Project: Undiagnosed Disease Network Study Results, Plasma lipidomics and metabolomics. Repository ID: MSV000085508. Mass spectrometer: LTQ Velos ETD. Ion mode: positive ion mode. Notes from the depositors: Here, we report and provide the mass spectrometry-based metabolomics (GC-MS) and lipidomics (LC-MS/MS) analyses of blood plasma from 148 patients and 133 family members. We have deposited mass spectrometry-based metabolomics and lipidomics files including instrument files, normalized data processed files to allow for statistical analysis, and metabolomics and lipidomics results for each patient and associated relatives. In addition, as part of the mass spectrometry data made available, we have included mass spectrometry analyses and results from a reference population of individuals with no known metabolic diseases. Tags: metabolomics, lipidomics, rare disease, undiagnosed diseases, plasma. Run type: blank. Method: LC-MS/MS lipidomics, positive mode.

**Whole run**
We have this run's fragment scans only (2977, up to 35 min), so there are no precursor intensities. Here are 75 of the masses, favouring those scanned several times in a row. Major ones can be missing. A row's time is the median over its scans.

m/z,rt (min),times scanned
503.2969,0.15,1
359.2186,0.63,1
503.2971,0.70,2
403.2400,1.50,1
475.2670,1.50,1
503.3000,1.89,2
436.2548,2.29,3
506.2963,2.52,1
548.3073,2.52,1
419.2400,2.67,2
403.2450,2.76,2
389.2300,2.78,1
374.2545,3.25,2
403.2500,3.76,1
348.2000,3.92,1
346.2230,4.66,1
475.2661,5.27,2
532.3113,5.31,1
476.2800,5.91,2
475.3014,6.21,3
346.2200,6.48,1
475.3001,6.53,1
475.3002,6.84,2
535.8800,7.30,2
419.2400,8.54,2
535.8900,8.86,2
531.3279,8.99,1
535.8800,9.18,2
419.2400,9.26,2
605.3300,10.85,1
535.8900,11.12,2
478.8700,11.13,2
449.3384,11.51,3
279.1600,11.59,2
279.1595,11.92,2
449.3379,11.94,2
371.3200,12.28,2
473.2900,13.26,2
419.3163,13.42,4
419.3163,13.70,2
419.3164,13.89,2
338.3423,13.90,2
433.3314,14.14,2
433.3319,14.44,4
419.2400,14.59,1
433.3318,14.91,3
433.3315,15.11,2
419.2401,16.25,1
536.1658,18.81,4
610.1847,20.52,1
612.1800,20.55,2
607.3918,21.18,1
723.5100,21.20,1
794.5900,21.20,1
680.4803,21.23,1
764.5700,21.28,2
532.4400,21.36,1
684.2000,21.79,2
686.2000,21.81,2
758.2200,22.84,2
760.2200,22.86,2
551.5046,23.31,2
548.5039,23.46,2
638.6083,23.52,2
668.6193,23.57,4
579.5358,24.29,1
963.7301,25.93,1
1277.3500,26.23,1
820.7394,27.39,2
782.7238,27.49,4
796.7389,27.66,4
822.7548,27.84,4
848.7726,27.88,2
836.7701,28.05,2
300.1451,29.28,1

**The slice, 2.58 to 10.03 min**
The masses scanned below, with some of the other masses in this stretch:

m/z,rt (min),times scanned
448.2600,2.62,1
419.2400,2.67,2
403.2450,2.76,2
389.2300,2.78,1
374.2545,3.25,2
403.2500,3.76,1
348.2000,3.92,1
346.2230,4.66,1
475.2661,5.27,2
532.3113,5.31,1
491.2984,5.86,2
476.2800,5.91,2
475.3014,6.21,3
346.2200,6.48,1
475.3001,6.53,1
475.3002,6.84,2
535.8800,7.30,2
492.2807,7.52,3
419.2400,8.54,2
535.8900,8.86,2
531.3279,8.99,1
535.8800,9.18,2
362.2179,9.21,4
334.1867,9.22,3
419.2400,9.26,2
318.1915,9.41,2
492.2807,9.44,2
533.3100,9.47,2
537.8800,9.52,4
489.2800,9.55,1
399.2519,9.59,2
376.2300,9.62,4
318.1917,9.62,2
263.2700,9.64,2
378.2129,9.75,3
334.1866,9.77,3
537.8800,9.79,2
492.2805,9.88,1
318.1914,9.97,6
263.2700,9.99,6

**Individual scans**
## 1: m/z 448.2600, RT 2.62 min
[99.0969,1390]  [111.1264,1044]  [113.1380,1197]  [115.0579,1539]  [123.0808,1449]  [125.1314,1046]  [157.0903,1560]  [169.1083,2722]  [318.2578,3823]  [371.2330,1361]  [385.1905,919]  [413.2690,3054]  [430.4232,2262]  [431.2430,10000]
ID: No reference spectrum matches. Formula: undetermined. Small ions: 169.1083 C7H13N4O+, 123.0808 C8H11O+.

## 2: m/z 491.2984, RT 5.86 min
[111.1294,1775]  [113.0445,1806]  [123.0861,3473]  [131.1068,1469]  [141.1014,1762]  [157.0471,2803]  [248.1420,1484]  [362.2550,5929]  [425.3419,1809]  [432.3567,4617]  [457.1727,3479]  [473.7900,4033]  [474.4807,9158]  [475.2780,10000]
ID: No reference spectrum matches. Formula: undetermined. Small ions: 131.1068 C7H15O2+.

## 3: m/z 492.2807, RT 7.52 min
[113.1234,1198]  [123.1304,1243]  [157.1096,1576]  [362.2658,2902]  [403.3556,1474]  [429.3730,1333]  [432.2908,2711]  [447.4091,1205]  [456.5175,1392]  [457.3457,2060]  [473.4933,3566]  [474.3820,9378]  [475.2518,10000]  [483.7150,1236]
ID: The ion is C23H42NO10+. This scan alone may not settle the call.

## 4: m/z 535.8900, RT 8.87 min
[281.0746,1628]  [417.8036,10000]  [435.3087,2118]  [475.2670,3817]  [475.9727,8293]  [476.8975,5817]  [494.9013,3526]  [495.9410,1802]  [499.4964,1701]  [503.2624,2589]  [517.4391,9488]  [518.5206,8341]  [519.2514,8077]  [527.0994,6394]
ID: Likely inorganic or metal-containing ion. This scan alone may not settle the call.

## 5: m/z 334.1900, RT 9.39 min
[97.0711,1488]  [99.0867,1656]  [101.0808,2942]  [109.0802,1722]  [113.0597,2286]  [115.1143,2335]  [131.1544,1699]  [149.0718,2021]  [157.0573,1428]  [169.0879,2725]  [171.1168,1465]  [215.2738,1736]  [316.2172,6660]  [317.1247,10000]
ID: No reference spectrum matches. Formula: undetermined. Small ions: 171.1168 C13H15+, 131.1544 C7H19N2+, 113.0597 C6H9O2+.

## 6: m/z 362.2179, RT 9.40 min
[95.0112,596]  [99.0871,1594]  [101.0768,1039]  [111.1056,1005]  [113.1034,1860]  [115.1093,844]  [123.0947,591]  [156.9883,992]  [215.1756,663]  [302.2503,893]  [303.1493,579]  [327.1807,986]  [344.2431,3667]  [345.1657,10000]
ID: Ion formula probably C17H32NO7+. This scan alone may not settle the call.

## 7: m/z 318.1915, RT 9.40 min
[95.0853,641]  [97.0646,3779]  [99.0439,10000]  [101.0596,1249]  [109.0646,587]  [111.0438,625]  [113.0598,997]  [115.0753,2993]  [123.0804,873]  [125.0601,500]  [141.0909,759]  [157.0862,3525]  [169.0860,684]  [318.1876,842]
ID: C15H28NO6+; most likely C15H24O6 as [M+NH4]+. No structure assigned.
Structure candidates for C15H24O6 [M+NH4]+, most likely first: CC=COC1C(C2COC(C)(C)O2)OC2OC(C)(C)OC21, p=11%; something else, p=89%
Peaks: 95.0853 = C7H11+; 97.0646 = C6H9O+; 99.0439 = C5H7O2+; 101.0596 = C5H9O2+; 109.0646 = C7H9O+; 111.0438 = C6H7O2+; 113.0598 = C6H9O2+; 115.0753 = C6H11O2+; 123.0804 = C8H11O+ (C7H17NO5 lost); 125.0601 = C7H9O2+ (C8H19NO4 lost); 141.0909 = C8H13O2+ (C7H15NO4 lost); 157.0862 = C8H13O3+ (C7H15NO3 lost); 169.0860 = C9H13O3+ (C6H15NO3 lost); 318.1876 = precursor

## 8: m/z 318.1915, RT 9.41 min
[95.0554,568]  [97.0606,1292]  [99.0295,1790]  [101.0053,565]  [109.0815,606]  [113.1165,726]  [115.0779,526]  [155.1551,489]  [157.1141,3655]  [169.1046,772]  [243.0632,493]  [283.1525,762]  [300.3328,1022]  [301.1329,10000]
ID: Ion formula probably C15H28NO6+. This scan alone may not settle the call. Much of the strong signal is not assigned to this ion.

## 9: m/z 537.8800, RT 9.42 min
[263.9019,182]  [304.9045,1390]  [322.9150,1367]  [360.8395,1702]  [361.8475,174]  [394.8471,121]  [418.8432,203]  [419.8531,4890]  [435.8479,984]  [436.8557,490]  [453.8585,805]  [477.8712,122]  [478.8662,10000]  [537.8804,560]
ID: Likely inorganic or metal-containing ion.

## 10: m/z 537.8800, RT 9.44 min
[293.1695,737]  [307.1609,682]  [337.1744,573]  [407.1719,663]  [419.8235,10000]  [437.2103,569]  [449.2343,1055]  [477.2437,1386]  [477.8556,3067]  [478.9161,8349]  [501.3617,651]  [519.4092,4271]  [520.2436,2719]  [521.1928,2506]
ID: Likely inorganic or metal-containing ion. This scan alone may not settle the call.

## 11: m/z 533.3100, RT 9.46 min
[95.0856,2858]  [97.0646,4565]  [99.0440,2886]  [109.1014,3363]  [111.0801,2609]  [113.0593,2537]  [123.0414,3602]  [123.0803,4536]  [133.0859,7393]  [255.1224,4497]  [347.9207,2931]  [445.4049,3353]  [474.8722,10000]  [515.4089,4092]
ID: Ion formula probably C30H45O8+. This scan alone may not settle the call.

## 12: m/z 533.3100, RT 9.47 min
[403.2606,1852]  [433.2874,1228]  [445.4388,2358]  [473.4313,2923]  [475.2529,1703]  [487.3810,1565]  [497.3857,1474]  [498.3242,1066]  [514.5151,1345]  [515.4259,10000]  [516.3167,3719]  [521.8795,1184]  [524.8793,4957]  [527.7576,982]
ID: Ion formula probably C30H45O8+. This scan alone may not settle the call.

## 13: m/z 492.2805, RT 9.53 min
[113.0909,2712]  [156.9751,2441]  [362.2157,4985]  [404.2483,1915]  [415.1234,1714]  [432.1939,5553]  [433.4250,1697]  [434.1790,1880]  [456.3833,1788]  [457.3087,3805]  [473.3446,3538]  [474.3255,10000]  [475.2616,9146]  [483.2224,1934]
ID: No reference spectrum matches. Formula: undetermined.

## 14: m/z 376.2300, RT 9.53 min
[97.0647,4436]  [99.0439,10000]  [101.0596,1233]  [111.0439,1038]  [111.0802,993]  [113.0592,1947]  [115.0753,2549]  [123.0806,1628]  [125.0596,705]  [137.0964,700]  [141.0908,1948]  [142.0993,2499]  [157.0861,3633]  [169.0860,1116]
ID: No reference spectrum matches. Ranked ion formulas (unconfirmed): C16H35NNaO7+ 0.77. The first would be C16H35NO7 as [M+Na]+. Under C16H35NNaO7+: fragment formulas: 169.0860 C9H13O3+, 157.0861 C8H13O3+, 141.0908 C8H13O2+, 137.0964 C9H13O+, 125.0596 C7H9O2+, 123.0806 C8H11O+, 115.0753 C6H11O2+, 113.0592 C6H9O2+, 111.0802 C7H11O+, 111.0439 C6H7O2+, 101.0596 C5H9O2+, 99.0439 C5H7O2+, 97.0647 C6H9O+.

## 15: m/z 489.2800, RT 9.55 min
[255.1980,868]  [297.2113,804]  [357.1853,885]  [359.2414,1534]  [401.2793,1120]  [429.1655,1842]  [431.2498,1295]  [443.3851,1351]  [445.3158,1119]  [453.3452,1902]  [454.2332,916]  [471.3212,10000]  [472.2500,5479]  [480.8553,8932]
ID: Ion formula probably C26H42NaO7+. This scan alone may not settle the call.

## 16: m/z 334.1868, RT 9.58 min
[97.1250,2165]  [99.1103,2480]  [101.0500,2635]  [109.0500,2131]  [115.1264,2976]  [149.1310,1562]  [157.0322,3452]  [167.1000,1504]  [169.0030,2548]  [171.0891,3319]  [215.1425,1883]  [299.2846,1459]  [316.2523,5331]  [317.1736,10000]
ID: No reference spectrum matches. Formula: undetermined. Small ions: 109.0500 C3H9O4+.

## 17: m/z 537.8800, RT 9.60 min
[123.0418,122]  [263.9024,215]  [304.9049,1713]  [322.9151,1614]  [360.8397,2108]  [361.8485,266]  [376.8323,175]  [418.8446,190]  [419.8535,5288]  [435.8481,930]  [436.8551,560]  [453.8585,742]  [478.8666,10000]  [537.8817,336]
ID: Likely inorganic or metal-containing ion.

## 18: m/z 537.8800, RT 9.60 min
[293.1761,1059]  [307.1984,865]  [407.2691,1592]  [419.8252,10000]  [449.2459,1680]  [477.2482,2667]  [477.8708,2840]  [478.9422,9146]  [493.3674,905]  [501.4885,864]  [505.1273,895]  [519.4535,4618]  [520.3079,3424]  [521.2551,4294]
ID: Likely inorganic or metal-containing ion. This scan alone may not settle the call.

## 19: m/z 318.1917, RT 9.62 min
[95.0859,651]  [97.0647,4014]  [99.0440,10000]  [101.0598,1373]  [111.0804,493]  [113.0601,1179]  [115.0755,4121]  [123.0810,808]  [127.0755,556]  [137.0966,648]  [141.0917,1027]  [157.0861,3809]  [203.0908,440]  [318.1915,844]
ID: C15H28NO6+; most likely C15H24O6 as [M+NH4]+. No structure assigned.
Structure candidates for C15H24O6 [M+NH4]+, most likely first: CC=COC1C(C2COC(C)(C)O2)OC2OC(C)(C)OC21, p=11%; something else, p=89%
Peaks: 95.0859 = C7H11+; 97.0647 = C6H9O+; 99.0440 = C5H7O2+; 101.0598 = C5H9O2+; 111.0804 = C7H11O+; 113.0601 = C6H9O2+; 115.0755 = C6H11O2+; 123.0810 = C8H11O+ (C7H17NO5 lost); 127.0755 = C7H11O2+ (C8H17NO4 lost); 137.0966 = C9H13O+ (C6H15NO5 lost); 141.0917 = C8H13O2+ (C7H15NO4 lost); 157.0861 = C8H13O3+ (C7H15NO3 lost); 203.0908 = C9H15O5+ (C6H13NO lost); 318.1915 = precursor

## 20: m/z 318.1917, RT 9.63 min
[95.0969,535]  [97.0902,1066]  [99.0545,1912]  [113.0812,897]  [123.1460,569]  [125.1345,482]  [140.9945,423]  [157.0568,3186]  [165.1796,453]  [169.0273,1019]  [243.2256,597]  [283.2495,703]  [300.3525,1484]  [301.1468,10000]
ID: The ion is C15H28NO6+. This scan alone may not settle the call. Much of the strong signal is not assigned to this ion.

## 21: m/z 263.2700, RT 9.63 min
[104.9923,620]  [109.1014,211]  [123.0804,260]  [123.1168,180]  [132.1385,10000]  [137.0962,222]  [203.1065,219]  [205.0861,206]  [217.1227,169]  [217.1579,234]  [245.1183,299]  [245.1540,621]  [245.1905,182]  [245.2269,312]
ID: Ion formula probably C14H35N2O2+.
Peaks: 132.1385 = C7H18NO+ (C7H17NO lost)

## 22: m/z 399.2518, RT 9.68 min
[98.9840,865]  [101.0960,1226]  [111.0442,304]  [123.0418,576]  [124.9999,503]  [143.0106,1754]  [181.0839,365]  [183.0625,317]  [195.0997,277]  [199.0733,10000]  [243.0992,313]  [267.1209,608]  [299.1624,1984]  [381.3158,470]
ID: [M+H]+ of C18H39O7P, probably Tri(butoxyethyl)phosphate, CCCCOCCOP(=O)(OCCOCCCC)OCCOCCCC. Class: Organic phosphoric acids and derivatives.
Structure candidates for C18H39O7P [M+H]+, most likely first: Tri(butoxyethyl)phosphate, CCCCOCCOP(=O)(OCCOCCCC)OCCOCCCC, p=90%; something else, p=10%
Peaks: 98.9840 = H4O4P+; 101.0960 = C6H13O+; 124.9999 = C2H6O4P+; 143.0106 = C2H8O5P+; 199.0733 = C6H16O5P+; 299.1624 = C12H28O6P+ (C6H12O lost)

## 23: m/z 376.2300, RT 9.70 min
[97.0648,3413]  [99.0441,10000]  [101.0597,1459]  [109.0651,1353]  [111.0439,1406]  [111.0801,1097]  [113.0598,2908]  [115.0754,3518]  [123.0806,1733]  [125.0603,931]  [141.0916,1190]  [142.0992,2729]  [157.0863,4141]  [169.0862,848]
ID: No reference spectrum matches. Ranked ion formulas (unconfirmed): C16H35NNaO7+ 0.71. The first would be C16H35NO7 as [M+Na]+. Under C16H35NNaO7+: assigned ions: 169.0862 C9H13O3+, 157.0863 C8H13O3+, 141.0916 C8H13O2+, 125.0603 C7H9O2+, 123.0806 C8H11O+, 115.0754 C6H11O2+, 113.0598 C6H9O2+, 111.0801 C7H11O+, 111.0439 C6H7O2+, 109.0651 C7H9O+, 101.0597 C5H9O2+, 99.0441 C5H7O2+, 97.0648 C6H9O+.

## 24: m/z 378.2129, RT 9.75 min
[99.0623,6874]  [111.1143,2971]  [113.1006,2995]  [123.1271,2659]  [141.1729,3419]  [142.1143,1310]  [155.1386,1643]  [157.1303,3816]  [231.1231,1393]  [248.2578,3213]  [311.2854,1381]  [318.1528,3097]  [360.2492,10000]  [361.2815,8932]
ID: Ion formula probably C17H32NO8+. This scan alone may not settle the call. Much of the strong signal is not assigned to this ion.

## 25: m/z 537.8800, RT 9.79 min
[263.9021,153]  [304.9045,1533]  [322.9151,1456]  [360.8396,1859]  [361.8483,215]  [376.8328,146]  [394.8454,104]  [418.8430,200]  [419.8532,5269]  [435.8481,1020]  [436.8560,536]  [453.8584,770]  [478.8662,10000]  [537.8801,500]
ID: Likely inorganic or metal-containing ion.

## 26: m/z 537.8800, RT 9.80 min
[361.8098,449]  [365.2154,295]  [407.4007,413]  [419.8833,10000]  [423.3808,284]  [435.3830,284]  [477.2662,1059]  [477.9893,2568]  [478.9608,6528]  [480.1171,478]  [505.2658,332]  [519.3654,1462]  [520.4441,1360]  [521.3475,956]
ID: Likely inorganic or metal-containing ion. This scan alone may not settle the call.

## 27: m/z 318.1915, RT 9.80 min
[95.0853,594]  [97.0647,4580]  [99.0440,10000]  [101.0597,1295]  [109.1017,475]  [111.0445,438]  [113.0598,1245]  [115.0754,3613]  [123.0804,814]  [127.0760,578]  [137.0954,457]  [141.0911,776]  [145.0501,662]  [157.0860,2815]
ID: C15H28NO6+; most likely C15H24O6 as [M+NH4]+. No structure assigned.
Structure candidates for C15H24O6 [M+NH4]+, most likely first: CC=COC1C(C2COC(C)(C)O2)OC2OC(C)(C)OC21, p=11%; something else, p=89%
Peaks: 95.0853 = C7H11+; 97.0647 = C6H9O+; 99.0440 = C5H7O2+; 101.0597 = C5H9O2+; 109.1017 = C8H13+; 111.0445 = C6H7O2+; 113.0598 = C6H9O2+; 115.0754 = C6H11O2+; 123.0804 = C8H11O+ (C7H17NO5 lost); 127.0760 = C7H11O2+ (C8H17NO4 lost); 137.0954 = C9H13O+ (C6H15NO5 lost); 141.0911 = C8H13O2+ (C7H15NO4 lost); 145.0501 = C6H9O4+ (C9H19NO2 lost); 157.0860 = C8H13O3+ (C7H15NO3 lost)

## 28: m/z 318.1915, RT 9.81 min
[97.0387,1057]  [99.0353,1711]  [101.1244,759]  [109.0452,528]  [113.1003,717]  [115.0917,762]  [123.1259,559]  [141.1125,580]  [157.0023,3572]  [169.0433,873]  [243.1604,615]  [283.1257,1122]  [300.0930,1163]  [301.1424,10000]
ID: The ion is C15H28NO6+. This scan alone may not settle the call. Much of the strong signal is not assigned to this ion.

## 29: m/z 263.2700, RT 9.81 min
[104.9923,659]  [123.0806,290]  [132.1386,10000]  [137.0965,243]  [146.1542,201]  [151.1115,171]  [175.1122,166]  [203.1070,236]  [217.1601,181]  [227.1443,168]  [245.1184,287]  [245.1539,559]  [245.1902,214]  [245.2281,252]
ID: Ion formula probably C14H35N2O2+.
Peaks: 132.1386 = C7H18NO+ (C7H17NO lost)

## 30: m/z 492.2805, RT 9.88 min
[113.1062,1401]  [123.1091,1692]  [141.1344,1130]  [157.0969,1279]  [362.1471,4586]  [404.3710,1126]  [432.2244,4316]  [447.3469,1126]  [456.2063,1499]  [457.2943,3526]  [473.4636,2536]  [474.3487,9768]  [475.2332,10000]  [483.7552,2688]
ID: Ion formula probably C23H42NO10+. This scan alone may not settle the call.

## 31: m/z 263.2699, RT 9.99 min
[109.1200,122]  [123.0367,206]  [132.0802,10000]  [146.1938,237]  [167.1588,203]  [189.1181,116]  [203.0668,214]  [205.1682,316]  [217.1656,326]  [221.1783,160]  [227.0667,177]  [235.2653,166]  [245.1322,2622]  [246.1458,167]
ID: Ion formula probably C14H35N2O2+. This scan alone may not settle the call.

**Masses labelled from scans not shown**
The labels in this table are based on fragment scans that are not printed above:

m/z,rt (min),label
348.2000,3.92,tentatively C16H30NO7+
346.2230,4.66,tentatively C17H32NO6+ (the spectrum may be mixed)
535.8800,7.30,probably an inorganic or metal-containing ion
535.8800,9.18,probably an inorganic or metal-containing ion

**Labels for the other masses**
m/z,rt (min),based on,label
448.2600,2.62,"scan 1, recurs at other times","unknown (perhaps background, or a peak's tail)"
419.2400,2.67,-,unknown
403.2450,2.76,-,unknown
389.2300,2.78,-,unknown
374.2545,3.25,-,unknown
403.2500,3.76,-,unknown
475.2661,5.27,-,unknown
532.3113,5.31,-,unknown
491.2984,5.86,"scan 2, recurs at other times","unknown (perhaps background, or a peak's tail)"
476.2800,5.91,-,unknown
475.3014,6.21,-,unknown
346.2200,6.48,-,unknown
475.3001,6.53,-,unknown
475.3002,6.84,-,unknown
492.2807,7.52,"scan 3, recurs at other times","probably C23H42NO10+ (perhaps background, or a peak's tail)"
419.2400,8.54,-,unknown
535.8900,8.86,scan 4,probably an inorganic or metal-containing ion
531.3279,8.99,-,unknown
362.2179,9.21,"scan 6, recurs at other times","tentatively C17H32NO7+ (perhaps background, or a peak's tail)"
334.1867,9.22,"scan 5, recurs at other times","unknown (perhaps background, or a peak's tail)"
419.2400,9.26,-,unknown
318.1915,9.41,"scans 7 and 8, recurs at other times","probably C15H24O6 [M+NH4]+ (perhaps background, or a peak's tail)"
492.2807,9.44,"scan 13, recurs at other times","unknown (perhaps background, or a peak's tail)"
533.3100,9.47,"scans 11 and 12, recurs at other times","tentatively C30H45O8+ (perhaps background, or a peak's tail)"
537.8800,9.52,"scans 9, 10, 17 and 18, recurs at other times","probably an inorganic or metal-containing ion (perhaps background, or a peak's tail)"
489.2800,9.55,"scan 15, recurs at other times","tentatively C26H42NaO7+ (perhaps background, or a peak's tail)"
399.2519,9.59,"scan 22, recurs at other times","likely Tri(butoxyethyl)phosphate, C18H39O7P [M+H]+, usually a lab contaminant (perhaps background, or a peak's tail)"
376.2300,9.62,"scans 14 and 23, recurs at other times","unknown (perhaps background, or a peak's tail)"
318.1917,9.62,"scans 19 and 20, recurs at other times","probably C15H24O6 [M+NH4]+ (perhaps background, or a peak's tail)"
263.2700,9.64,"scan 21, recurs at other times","tentatively C14H35N2O2+ (perhaps background, or a peak's tail)"
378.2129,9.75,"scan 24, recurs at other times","tentatively C17H32NO8+ (the spectrum may be mixed) (perhaps background, or a peak's tail)"
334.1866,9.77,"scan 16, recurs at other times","unknown (perhaps background, or a peak's tail)"
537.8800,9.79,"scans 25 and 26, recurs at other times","probably an inorganic or metal-containing ion (perhaps background, or a peak's tail)"
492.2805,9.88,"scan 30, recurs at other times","tentatively C23H42NO10+ (perhaps background, or a peak's tail)"
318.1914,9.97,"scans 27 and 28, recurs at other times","probably C15H24O6 [M+NH4]+ (perhaps background, or a peak's tail)"
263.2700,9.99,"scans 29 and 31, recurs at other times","tentatively C14H35N2O2+ (perhaps background, or a peak's tail)"